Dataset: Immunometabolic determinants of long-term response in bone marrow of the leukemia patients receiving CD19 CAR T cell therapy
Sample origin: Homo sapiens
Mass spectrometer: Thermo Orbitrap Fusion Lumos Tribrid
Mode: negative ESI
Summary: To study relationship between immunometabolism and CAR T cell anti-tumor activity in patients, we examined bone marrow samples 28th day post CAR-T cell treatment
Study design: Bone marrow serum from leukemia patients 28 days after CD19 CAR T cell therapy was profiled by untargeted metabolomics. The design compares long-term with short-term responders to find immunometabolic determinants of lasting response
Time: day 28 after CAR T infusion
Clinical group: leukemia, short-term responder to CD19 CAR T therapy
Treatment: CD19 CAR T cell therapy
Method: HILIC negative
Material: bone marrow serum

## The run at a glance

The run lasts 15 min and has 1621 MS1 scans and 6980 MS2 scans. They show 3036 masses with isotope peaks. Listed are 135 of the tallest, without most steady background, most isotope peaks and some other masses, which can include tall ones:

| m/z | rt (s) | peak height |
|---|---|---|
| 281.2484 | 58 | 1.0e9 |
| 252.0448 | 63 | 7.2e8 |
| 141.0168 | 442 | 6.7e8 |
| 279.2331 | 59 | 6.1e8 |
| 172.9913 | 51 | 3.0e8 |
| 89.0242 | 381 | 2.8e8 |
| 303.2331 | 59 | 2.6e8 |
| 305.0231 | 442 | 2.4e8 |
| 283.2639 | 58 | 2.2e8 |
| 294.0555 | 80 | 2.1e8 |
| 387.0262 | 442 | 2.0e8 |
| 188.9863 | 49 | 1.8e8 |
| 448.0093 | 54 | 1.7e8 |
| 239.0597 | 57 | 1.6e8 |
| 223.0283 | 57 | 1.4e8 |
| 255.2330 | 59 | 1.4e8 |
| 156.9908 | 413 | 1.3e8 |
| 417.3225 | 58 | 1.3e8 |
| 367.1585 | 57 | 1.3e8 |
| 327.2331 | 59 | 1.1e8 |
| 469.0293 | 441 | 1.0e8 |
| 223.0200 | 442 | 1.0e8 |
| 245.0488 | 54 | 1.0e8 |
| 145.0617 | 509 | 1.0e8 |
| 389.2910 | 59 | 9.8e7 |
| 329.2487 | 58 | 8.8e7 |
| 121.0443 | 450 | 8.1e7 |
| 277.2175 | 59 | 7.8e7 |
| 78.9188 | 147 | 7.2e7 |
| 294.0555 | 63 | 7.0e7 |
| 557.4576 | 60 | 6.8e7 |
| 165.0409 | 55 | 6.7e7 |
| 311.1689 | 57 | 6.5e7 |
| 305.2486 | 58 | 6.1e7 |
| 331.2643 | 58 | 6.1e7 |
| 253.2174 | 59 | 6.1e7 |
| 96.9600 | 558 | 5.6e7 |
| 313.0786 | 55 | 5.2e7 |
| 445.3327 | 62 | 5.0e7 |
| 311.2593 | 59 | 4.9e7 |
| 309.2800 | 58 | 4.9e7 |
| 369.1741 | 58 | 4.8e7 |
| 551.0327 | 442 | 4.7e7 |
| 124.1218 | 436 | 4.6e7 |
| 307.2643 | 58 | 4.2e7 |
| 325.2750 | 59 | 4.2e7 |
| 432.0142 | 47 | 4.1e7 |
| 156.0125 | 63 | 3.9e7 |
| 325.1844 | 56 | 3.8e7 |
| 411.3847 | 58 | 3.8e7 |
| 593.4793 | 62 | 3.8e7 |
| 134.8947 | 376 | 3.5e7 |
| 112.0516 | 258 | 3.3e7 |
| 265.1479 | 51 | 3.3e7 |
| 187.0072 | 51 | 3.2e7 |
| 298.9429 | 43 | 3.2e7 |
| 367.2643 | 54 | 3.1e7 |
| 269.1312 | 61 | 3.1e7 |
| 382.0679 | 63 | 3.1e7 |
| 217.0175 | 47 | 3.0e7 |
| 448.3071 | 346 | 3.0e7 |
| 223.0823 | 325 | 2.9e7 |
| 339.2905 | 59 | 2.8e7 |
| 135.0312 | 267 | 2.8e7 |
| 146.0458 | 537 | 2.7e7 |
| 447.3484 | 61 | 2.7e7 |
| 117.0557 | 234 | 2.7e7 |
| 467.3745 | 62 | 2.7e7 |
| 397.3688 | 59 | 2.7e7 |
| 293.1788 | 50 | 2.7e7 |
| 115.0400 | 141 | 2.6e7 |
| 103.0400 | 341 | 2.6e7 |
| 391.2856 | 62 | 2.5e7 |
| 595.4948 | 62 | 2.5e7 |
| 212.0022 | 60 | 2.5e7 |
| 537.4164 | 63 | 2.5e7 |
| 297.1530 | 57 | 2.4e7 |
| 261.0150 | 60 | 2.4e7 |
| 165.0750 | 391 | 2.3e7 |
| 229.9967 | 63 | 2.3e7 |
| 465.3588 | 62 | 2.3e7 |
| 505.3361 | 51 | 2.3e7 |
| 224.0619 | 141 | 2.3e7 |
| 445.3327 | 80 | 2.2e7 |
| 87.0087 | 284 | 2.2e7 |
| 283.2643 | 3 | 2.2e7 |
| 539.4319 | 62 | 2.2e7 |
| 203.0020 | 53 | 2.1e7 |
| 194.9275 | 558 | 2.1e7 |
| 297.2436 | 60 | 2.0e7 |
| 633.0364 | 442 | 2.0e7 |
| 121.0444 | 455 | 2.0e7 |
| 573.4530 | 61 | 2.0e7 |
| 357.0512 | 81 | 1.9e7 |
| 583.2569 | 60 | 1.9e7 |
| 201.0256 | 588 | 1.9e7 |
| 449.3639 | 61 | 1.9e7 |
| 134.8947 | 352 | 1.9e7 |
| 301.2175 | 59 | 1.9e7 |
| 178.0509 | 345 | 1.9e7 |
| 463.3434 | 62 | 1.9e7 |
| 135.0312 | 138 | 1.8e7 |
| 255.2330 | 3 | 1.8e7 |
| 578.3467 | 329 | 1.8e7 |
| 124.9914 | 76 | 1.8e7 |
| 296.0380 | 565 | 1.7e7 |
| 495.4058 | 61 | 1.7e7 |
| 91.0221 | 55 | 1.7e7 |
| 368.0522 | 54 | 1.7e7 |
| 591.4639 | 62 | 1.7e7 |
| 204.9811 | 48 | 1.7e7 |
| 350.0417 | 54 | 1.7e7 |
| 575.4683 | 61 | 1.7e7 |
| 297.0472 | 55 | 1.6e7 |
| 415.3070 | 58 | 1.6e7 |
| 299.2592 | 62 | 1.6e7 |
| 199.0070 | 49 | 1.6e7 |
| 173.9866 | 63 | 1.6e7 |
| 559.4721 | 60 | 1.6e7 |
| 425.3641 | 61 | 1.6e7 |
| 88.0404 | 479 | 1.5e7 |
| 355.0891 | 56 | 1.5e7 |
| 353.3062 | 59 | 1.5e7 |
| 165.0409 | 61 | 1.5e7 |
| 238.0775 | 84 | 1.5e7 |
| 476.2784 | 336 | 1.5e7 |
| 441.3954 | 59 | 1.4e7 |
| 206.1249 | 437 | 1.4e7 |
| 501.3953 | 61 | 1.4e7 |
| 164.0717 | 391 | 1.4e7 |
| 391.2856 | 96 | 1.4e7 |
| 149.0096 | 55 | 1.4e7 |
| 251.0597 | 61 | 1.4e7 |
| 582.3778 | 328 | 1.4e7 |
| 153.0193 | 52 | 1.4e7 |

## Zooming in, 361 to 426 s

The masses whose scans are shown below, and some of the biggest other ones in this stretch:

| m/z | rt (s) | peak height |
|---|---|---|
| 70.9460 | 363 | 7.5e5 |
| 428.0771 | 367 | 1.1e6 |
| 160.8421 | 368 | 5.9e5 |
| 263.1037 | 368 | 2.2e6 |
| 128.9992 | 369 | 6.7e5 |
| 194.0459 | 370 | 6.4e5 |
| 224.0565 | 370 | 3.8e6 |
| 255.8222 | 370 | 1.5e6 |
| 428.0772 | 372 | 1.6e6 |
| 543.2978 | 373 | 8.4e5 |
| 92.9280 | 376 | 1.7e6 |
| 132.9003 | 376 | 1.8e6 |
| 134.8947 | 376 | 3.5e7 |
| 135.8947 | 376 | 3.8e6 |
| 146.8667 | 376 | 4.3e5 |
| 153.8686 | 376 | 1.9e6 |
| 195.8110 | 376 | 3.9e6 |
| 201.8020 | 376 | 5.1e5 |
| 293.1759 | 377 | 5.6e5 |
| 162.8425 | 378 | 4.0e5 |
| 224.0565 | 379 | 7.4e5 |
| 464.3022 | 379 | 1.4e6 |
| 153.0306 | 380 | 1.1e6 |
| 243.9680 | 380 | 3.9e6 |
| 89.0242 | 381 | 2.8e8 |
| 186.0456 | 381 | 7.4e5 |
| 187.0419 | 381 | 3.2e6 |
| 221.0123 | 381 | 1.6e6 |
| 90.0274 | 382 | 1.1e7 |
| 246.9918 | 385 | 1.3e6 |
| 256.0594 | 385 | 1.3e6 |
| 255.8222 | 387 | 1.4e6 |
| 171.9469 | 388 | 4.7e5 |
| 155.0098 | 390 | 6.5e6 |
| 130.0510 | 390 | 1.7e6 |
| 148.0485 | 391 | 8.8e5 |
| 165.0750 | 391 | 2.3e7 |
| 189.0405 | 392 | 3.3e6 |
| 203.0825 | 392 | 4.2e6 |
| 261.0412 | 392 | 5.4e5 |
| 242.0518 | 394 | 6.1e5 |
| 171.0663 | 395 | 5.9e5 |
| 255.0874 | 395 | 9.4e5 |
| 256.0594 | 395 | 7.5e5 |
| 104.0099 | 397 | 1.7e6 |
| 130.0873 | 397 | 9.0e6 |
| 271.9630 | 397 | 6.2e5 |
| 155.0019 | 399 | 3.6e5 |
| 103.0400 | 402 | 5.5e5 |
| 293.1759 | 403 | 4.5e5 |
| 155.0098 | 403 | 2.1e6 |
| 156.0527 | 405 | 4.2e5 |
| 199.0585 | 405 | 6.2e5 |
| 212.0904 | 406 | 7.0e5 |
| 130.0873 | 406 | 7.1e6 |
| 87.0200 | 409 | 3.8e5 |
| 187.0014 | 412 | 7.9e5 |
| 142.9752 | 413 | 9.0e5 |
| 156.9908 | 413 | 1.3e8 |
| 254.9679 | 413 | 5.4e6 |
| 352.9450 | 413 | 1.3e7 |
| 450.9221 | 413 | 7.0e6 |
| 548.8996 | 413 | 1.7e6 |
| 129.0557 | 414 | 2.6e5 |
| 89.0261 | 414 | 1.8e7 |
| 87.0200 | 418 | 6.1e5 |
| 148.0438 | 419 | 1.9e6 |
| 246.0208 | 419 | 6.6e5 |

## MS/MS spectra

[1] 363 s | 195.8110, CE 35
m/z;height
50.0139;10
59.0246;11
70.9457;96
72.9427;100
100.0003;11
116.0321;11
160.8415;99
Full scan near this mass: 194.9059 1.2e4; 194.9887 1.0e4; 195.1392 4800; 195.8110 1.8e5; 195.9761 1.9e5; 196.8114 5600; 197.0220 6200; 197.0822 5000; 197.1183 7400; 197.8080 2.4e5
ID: Reads as inorganic or metal-containing ion. (p = 0.80) The spectrum may be mixed.

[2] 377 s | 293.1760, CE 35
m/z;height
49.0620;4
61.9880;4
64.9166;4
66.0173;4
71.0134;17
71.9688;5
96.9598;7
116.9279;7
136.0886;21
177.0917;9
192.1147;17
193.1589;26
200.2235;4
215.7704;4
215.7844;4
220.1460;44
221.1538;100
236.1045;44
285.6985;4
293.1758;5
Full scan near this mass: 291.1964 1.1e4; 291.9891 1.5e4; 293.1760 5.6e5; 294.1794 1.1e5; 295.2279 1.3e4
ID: [M-H]- of C17H26O4; probably CC(C)(C)C1=CC(O)(CCC(=O)O)C=C(C(C)(C)C)C1=O or a near isomer. (p = 0.81). Likely class: Prenol lipids.
Peaks:
- 71.0134: C3H3O2-
- 136.0886: C9H12O-•
- 177.0917: C11H13O2-
- 192.1147: C12H16O2-•
- 193.1589: C13H21O-
- 220.1460: C14H20O2-•
- 221.1538: C14H21O2- (loss of C3H4O2)
- 236.1045: C13H16O4-•
- 293.1758: precursor
Possible structures for C17H26O4 [M-H]- (probability):
- CC(C)(C)C1=CC(O)(CCC(=O)O)C=C(C(C)(C)C)C1=O 47%
- not listed 53%

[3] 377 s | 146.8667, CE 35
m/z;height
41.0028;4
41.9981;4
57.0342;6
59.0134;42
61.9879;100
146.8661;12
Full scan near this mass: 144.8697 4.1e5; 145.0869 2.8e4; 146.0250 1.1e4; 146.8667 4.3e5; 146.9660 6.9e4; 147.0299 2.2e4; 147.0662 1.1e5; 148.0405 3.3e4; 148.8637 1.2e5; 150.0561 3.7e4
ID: No confident formula. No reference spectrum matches.

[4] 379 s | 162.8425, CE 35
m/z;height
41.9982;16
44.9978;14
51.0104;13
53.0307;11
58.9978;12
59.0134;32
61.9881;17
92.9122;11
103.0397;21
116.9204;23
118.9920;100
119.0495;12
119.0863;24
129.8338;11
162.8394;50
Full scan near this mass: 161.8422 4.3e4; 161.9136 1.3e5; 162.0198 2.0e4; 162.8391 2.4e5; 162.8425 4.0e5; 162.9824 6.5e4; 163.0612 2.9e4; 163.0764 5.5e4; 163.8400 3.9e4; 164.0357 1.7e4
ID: No confident formula. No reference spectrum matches.

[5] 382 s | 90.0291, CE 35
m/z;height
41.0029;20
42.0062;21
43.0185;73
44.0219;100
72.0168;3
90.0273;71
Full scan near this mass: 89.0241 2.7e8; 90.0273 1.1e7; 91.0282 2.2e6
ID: No confident formula. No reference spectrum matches.

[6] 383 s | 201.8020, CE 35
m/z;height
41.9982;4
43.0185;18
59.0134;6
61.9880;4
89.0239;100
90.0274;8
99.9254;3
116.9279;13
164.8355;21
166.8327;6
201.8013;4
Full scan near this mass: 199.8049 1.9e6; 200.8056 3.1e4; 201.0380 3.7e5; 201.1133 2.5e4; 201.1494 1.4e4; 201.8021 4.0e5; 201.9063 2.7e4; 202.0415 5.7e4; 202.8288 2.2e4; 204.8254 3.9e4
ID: No confident formula. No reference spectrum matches.

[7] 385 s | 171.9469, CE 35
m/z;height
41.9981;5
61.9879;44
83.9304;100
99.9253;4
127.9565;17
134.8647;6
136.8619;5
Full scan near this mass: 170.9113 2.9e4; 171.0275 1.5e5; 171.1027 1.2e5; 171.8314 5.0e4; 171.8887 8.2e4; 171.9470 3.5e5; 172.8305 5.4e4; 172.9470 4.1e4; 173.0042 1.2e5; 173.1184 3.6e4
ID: Reads as inorganic or metal-containing ion. (p = 0.80)

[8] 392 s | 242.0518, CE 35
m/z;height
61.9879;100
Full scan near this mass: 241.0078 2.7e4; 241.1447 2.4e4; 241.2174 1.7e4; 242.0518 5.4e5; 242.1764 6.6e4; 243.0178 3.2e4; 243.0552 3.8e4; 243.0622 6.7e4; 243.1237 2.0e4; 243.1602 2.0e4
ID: Composition C6H12NO9-; not identified further. A better scan would help confirm this. (p = 0.96)

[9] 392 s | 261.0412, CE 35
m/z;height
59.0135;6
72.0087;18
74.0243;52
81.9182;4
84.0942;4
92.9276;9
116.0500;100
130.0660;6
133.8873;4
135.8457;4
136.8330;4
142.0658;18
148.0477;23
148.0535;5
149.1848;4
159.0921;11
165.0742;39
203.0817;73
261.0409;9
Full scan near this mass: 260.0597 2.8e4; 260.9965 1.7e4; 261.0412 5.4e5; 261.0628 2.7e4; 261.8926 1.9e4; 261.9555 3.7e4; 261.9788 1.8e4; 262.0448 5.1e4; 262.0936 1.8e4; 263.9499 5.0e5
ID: By mass alone: 142.0658 C10H8N-, 116.0500 C8H6N-, 74.0243 C2H4NO2-, 59.0135 C2H3O2-. No confident formula. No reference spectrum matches.

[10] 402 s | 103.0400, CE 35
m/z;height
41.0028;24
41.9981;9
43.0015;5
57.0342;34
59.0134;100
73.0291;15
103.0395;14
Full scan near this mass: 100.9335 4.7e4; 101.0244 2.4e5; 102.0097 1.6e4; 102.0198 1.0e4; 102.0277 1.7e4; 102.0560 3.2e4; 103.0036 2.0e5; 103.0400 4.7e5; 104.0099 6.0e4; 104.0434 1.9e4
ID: Composition C4H7O3-; not identified further. (p = 1.00).
Peaks:
- 41.0028: C2HO- (loss of C2H6O2)
- 57.0342: C3H5O- (loss of CH2O2)
- 59.0134: C2H3O2- (loss of C2H4O)
- 73.0291: C3H5O2- (loss of CH2O)
- 103.0395: precursor

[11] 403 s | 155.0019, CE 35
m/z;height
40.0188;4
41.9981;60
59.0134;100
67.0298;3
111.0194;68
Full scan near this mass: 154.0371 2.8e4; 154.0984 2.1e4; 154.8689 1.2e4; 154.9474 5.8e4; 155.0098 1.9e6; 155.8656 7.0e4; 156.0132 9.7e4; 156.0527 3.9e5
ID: By mass alone: 59.0134 C2H3O2-. Formula candidates: C5H4N2O2P- 0.13. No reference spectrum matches. The spectrum may be mixed.

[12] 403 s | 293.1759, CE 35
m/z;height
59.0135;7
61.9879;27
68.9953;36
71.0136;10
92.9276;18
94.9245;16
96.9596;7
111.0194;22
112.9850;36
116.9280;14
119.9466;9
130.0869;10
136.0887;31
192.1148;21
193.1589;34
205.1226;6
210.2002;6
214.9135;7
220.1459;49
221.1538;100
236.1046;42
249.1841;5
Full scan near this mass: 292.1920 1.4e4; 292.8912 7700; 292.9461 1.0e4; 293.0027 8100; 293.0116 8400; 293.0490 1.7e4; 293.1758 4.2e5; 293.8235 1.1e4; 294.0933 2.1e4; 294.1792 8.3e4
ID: Composition C17H25O4-; not identified further. (p = 1.00).
Peaks:
- 59.0135: C2H3O2-
- 71.0136: C3H3O2-
- 136.0887: C9H12O-•
- 192.1148: C12H16O2-•
- 193.1589: C13H21O-
- 205.1226: C13H17O2- (loss of C4H8O2)
- 220.1459: C14H20O2-•
- 221.1538: C14H21O2- (loss of C3H4O2)
- 236.1046: C13H16O4-•
- 249.1841: C16H25O2- (loss of CO2)

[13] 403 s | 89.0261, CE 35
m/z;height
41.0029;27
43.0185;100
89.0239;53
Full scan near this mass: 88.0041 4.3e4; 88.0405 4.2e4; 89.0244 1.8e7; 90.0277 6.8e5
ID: Composition C3H5O3-; not identified further. (p = 0.92).
Peaks:
- 41.0029: C2HO- (loss of CH4O2)
- 43.0185: C2H3O- (loss of CH2O2)
- 89.0239: precursor

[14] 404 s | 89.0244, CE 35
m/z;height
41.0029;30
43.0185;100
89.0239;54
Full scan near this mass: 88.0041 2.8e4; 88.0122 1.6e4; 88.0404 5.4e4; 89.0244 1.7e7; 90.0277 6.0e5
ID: Composition C3H5O3-; not identified further. (p = 1.00).
Peaks:
- 41.0029: C2HO- (loss of CH4O2)
- 43.0185: C2H3O- (loss of CH2O2)
- 89.0239: precursor

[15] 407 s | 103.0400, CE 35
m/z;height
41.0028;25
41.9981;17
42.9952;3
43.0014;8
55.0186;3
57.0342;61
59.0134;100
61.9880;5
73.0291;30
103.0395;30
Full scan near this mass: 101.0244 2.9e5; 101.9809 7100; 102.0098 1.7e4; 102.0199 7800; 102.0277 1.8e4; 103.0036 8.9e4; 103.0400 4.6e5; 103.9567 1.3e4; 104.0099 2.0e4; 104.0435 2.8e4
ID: Composition C4H7O3-; not identified further. (p = 1.00).
Peaks:
- 41.0028: C2HO- (loss of C2H6O2)
- 57.0342: C3H5O- (loss of CH2O2)
- 59.0134: C2H3O2- (loss of C2H4O)
- 73.0291: C3H5O2- (loss of CH2O)
- 103.0395: precursor

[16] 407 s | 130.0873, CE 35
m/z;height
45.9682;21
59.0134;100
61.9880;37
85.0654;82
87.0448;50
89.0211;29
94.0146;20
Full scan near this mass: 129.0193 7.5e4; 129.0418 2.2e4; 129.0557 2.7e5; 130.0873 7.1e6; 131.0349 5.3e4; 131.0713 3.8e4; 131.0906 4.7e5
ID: Composition C6H12NO2-; not identified further. (p = 1.00).
Peaks:
- 59.0134: C2H3O2- (loss of C4H9N)
- 85.0654: C5H9O- (loss of CH3NO)
- 87.0448: C4H7O2- (loss of C2H5N)

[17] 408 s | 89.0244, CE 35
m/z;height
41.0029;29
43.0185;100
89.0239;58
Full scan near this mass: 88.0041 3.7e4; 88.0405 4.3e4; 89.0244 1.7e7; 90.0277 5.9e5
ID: Composition C3H5O3-; not identified further. (p = 1.00).
Peaks:
- 41.0029: C2HO- (loss of CH4O2)
- 43.0185: C2H3O- (loss of CH2O2)
- 89.0239: precursor

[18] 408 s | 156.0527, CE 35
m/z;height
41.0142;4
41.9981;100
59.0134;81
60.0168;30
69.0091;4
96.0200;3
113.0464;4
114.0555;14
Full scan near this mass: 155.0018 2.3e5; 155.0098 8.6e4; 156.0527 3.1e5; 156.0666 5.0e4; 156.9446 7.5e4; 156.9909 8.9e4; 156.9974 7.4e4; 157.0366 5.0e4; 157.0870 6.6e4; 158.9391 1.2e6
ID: Likely formula C4H7N5O2 ([M-H]-, ion C4H6N5O2-). (p = 0.96).
Peaks:
- 41.9981: CNO-
Possible structures for C4H7N5O2 [M-H]- (probability):
- 5-guanidinohydantoin, N=C(N)NC1NC(=O)NC1=O 6%
- 2,4-diamino-5-hydroxyimino-1,2-dihydropyrimidin-6-one, NC1=NC(N)NC(=O)C1=NO 5%
- not listed 89%

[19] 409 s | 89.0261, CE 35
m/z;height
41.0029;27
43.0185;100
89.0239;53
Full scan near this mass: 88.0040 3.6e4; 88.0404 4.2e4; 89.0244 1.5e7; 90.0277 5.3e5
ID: Composition C3H5O3-; not identified further. (p = 0.92).
Peaks:
- 41.0029: C2HO- (loss of CH4O2)
- 43.0185: C2H3O- (loss of CH2O2)
- 89.0239: precursor

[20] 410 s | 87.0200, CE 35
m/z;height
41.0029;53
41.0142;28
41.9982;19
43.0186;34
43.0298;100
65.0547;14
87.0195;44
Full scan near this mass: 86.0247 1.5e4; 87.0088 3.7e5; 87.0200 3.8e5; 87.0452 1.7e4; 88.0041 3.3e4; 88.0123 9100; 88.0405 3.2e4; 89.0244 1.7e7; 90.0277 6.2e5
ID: Composition C2H3N2O2-; not identified further. (p = 0.99). Likely class: Carboxylic acids and derivatives.
Peaks:
- 41.9982: CNO- (loss of CH3NO)
- 87.0195: precursor

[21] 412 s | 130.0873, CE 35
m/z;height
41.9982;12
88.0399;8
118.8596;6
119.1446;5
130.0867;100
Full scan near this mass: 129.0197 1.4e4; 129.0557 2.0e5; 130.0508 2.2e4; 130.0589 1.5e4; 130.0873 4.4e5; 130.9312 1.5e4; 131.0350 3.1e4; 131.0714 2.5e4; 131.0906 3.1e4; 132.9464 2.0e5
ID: Composition C6H12NO2-; not identified further. (p = 0.98).
Peaks:
- 41.9982: CNO- (loss of C5H12O)
- 88.0399: C3H6NO2- (loss of C3H6)
- 130.0867: precursor

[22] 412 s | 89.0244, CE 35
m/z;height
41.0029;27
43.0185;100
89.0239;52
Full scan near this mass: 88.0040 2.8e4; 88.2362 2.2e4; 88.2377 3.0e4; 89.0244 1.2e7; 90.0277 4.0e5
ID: Composition C3H5O3-; not identified further. May be an in-source fragment. (p = 1.00).
Peaks:
- 41.0029: C2HO- (loss of CH4O2)
- 43.0185: C2H3O- (loss of CH2O2)
- 89.0239: precursor

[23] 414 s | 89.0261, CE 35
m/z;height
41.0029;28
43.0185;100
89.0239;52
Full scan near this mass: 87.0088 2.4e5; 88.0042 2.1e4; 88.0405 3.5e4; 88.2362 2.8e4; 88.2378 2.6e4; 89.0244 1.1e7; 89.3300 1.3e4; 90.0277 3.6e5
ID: Composition C3H5O3-; not identified further. (p = 0.92).
Peaks:
- 41.0029: C2HO- (loss of CH4O2)
- 43.0185: C2H3O- (loss of CH2O2)
- 89.0239: precursor

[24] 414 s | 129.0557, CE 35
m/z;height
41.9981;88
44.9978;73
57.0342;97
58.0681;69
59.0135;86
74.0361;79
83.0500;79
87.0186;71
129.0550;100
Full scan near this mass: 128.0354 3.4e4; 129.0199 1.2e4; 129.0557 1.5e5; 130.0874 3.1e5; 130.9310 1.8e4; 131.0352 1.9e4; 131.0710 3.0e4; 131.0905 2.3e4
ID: Composition C6H9O3-; not identified further. (p = 1.00).
Peaks:
- 44.9978: CHO2- (loss of C5H8O)
- 57.0342: C3H5O- (loss of C3H4O2)
- 59.0135: C2H3O2- (loss of C4H6O)
- 83.0500: C5H7O- (loss of CH2O2)
- 129.0550: precursor

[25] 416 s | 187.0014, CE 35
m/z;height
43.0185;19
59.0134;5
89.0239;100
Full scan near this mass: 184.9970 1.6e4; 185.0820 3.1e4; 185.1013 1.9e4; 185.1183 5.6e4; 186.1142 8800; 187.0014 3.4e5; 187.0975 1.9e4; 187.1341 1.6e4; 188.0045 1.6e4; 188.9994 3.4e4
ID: C3H8O7P- fits the precursor's mass; [M-H]- of C3H9O7P. Structure not assigned.
Peaks:
- 43.0185: C2H3O-
- 59.0134: C2H3O2-
- 89.0239: C3H5O3- (loss of H3PO4)

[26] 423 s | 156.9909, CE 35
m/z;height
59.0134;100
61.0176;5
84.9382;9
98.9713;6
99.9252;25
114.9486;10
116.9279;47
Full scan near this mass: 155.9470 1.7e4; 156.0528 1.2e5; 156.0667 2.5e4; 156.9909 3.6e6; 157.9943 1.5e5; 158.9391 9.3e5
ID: Precursor loses H3PO4 to 59.0134. By mass alone: 59.0134 C2H3O2-. No confident formula. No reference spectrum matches.

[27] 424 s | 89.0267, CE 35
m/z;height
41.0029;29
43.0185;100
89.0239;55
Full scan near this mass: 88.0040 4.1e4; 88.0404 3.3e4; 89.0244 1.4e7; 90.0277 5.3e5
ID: Best ion formula, uncertain: C2H3N2O2-. What was isolated is the M+2 isotope of that ion.

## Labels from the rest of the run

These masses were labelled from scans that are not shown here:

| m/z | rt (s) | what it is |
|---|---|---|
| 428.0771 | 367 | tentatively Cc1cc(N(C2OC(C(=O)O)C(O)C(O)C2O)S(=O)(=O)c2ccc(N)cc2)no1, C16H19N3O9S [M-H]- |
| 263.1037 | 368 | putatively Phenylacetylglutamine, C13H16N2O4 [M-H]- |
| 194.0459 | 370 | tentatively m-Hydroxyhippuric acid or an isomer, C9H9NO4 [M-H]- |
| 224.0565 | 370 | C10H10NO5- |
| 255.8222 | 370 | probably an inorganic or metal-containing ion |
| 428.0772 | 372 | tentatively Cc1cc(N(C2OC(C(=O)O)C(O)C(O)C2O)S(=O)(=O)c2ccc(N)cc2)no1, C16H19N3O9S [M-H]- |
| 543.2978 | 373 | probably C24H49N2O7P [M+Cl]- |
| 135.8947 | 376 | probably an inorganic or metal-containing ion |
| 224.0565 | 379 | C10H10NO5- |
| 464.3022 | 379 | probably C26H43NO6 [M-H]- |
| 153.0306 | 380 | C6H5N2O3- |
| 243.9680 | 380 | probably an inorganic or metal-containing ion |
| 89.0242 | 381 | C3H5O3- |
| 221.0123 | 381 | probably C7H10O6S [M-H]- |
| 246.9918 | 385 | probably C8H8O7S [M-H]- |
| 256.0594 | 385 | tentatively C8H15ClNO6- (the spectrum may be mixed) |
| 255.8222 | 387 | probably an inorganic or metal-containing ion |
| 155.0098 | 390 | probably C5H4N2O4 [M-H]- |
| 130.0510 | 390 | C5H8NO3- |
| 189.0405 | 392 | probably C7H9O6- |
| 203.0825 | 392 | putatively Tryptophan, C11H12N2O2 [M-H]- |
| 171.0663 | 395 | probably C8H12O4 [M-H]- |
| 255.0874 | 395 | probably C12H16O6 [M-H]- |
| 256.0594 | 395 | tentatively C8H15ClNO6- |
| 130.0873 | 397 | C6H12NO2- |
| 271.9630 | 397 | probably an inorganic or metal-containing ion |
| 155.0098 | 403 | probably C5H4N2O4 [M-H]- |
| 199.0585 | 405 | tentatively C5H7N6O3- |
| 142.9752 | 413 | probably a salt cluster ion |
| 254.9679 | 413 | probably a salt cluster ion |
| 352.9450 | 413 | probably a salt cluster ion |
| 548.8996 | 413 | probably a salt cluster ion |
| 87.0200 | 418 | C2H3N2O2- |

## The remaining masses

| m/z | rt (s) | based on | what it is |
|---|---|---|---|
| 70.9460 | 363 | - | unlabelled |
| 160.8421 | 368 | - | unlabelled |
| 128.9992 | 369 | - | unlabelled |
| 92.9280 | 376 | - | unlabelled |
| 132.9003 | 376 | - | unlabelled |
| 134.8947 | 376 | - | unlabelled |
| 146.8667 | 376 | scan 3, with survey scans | probably an isotope peak of 144.8697 |
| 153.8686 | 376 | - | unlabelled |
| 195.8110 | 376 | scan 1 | probably an inorganic or metal-containing ion |
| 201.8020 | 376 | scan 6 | unlabelled |
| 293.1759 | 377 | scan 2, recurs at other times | likely CC(C)(C)C1=CC(O)(CCC(=O)O)C=C(C(C)(C)C)C1=O or an isomer, C17H26O4 [M-H]-, usually a lab contaminant (perhaps background, or a peak's tail) |
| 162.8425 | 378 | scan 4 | unlabelled |
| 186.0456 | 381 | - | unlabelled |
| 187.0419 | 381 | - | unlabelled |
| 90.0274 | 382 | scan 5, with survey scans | probably an isotope peak of 89.0242 |
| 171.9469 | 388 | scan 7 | probably an inorganic or metal-containing ion |
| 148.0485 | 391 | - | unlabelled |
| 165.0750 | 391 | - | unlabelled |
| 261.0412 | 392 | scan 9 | unlabelled |
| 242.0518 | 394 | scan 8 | probably C6H12NO9- |
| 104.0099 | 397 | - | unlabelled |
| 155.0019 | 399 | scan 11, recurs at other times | unlabelled (perhaps background, or a peak's tail) |
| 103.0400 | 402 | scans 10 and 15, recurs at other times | C4H7O3- (perhaps background, or a peak's tail) |
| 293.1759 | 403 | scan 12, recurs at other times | C17H25O4- (perhaps background, or a peak's tail) |
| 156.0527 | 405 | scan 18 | probably C4H7N5O2 [M-H]- |
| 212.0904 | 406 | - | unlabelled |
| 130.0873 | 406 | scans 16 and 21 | C6H12NO2- |
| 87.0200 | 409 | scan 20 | C2H3N2O2- |
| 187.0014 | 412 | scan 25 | probably C3H9O7P [M-H]- |
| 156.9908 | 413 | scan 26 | unlabelled |
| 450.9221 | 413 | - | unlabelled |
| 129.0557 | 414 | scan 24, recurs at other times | C6H9O3- (perhaps background, or a peak's tail) |
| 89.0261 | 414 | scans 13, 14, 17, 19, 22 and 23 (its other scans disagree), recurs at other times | C3H5O3- (perhaps background, or a peak's tail) |
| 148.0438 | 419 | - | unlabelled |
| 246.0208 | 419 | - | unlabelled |